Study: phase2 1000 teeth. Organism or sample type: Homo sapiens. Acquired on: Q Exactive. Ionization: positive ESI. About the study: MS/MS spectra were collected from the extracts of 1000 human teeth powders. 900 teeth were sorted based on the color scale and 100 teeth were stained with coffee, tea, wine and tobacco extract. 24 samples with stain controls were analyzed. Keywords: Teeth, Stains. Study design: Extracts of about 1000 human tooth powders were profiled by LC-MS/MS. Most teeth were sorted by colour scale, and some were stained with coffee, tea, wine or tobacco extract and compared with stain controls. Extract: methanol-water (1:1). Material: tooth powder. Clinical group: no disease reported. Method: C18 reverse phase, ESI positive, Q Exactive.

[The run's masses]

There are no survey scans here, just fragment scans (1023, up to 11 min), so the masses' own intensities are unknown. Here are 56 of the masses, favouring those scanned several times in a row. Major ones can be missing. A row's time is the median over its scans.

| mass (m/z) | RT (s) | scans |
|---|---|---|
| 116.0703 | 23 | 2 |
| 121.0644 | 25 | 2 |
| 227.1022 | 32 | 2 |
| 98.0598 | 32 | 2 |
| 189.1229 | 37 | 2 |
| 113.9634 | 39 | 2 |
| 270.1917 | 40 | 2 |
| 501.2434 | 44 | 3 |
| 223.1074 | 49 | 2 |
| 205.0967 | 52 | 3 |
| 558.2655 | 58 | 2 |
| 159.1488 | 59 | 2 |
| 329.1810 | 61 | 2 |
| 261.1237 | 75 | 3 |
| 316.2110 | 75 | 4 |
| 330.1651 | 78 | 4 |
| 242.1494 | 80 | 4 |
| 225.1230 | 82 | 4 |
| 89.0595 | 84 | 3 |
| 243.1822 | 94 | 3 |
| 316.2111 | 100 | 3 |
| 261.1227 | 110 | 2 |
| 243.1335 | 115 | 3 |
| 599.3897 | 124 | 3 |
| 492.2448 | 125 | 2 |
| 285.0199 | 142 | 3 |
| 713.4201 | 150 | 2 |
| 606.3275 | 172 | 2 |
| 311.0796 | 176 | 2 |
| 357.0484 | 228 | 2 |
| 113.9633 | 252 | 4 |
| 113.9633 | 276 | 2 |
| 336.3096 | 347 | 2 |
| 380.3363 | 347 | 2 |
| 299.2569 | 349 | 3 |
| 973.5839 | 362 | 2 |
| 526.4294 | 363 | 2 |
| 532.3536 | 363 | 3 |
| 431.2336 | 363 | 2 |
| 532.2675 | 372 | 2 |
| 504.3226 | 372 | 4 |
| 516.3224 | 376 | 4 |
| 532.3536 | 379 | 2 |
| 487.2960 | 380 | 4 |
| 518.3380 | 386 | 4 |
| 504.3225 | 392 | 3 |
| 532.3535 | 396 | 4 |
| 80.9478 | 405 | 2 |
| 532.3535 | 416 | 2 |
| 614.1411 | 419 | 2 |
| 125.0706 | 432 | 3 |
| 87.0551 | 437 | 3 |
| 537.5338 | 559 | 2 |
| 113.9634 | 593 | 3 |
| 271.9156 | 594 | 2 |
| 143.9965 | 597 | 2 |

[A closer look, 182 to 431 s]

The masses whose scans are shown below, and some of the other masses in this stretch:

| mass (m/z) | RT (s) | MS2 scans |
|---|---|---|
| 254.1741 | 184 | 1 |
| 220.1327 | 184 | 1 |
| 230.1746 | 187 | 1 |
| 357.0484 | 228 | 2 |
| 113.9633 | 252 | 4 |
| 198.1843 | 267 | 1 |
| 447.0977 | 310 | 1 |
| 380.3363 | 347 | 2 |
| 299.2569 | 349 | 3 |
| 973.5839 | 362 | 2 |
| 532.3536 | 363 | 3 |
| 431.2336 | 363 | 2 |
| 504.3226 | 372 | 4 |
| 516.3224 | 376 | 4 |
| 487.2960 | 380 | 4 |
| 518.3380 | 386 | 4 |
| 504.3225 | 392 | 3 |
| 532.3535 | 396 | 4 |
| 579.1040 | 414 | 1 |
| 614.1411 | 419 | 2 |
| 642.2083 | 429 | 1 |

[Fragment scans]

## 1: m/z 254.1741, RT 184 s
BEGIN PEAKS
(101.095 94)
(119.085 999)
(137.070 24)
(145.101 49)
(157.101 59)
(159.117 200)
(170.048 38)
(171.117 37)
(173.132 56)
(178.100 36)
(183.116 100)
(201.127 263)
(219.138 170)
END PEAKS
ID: Ion C14H24NO3+, likely [M+NH4]+ of C14H20O3; structure open. (p = 0.96).
Annotated peaks: 119.085 = C9H11+; 145.101 = C11H13+; 157.101 = C12H13+; 159.117 = C12H15+; 173.132 = C13H17+; 183.116 = C14H15+; 201.127 = C14H17O+ (2 H2O + NH3 lost); 219.138 = C14H19O2+ (H2O + NH3 lost)

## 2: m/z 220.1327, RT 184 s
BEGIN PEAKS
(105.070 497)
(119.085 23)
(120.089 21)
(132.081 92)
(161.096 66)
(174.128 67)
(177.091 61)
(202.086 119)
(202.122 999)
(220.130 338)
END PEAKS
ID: Ion C13H18NO2+, likely [M+H]+ of C13H17NO2; structure open. (p = 0.98).
Annotated peaks: 105.070 = C8H9+; 132.081 = C9H10N+ (C4H8O2 lost); 161.096 = C11H13O+ (C2H5NO lost); 174.128 = C12H16N+ (CH2O2 lost); 177.091 = C11H13O2+ (C2H5N lost); 202.122 = C13H16NO+ (H2O lost); 220.130 = C13H18NO2+ precursor
Structure candidates for C13H17NO2 [M+H]+, most likely first: 3-methyl-2-oxo-N-(2-phenylethyl)butanamide, CC(C)C(=O)C(=O)NCCc1ccccc1, p=0.07; 4-oxo-N-(2-phenylethyl)pentanamide, CC(=O)CCC(=O)NCCc1ccccc1, p=0.04; not listed, p=0.89

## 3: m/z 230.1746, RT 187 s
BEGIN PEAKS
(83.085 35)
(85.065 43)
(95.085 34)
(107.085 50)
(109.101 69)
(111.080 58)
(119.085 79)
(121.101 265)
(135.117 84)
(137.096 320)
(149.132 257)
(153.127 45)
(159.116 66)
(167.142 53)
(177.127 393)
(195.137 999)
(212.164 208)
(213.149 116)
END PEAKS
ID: Composition C12H24NO3+; not identified further. (p = 1.00). Class: Lactones.
Annotated peaks: 85.065 = C5H9O+; 107.085 = C8H11+; 109.101 = C8H13+; 111.080 = C7H11O+; 119.085 = C9H11+; 121.101 = C9H13+; 135.117 = C10H15+; 137.096 = C9H13O+; 149.132 = C11H17+; 153.127 = C10H17O+ (C2H7NO2 lost); 159.116 = C12H15+; 167.142 = C11H19O+ (CH5NO2 lost); 177.127 = C12H17O+ (2 H2O + NH3 lost); 195.137 = C12H19O2+ (H2O + NH3 lost); 212.164 = C12H22NO2+ (H2O lost); 213.149 = C12H21O3+ (NH3 lost)

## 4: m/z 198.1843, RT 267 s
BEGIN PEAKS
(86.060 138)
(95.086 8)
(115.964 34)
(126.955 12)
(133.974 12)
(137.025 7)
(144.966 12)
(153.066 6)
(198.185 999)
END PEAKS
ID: Tentatively N-octylbut-2-enamide, CC=CC(=O)NCCCCCCCC (C12H23NO, [M+H]+). This scan alone may not settle the call. (p = 0.52).
Annotated peaks: 86.060 = C4H8NO+; 95.086 = C7H11+; 198.185 = C12H24NO+ precursor
Structure candidates for C12H23NO [M+H]+, most likely first: N-octylbut-2-enamide, CC=CC(=O)NCCCCCCCC, p=0.52; not listed, p=0.48

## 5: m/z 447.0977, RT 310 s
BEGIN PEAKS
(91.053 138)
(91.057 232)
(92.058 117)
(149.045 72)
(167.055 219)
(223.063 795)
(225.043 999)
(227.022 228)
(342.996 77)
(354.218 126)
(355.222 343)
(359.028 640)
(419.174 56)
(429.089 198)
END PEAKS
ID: Likely siloxane background ion. (p = 0.95)

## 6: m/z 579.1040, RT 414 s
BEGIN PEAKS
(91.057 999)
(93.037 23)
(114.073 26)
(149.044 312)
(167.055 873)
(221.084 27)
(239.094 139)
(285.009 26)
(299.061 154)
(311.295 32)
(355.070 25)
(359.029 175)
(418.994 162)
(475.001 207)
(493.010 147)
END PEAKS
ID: Likely siloxane background ion. (p = 0.95)

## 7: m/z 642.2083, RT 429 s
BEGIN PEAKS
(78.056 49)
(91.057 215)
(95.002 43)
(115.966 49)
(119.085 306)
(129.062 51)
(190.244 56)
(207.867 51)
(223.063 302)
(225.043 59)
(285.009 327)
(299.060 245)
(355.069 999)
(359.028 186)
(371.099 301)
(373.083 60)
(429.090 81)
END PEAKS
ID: Likely siloxane background ion. (p = 0.95)

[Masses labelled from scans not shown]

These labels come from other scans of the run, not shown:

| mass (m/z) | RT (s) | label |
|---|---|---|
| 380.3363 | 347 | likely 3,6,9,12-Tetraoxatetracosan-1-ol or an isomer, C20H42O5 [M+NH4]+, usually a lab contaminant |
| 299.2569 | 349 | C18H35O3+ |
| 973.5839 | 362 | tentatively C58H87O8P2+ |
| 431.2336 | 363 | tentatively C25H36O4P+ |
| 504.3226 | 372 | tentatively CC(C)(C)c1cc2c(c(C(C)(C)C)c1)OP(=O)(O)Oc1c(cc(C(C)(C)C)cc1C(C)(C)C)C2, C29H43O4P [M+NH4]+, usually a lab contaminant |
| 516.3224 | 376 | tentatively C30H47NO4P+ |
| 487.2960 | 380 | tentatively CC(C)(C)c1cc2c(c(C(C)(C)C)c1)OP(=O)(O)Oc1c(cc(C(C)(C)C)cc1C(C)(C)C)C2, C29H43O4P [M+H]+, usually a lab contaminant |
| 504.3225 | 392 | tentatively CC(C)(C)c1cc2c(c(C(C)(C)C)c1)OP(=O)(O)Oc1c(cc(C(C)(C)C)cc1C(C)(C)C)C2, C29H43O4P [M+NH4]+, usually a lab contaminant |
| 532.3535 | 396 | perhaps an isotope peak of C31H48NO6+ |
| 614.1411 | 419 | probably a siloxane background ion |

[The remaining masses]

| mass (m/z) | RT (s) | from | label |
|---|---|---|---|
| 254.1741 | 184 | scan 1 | probably C14H20O3 [M+NH4]+ |
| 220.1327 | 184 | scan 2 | probably C13H17NO2 [M+H]+ |
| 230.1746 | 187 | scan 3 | C12H24NO3+ |
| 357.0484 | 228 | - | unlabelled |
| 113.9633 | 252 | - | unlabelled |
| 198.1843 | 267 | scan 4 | tentatively N-octylbut-2-enamide, C12H23NO [M+H]+ |
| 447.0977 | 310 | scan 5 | probably a siloxane background ion |
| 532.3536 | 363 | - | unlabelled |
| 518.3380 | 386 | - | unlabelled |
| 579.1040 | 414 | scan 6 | probably a siloxane background ion |
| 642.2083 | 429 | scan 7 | probably a siloxane background ion |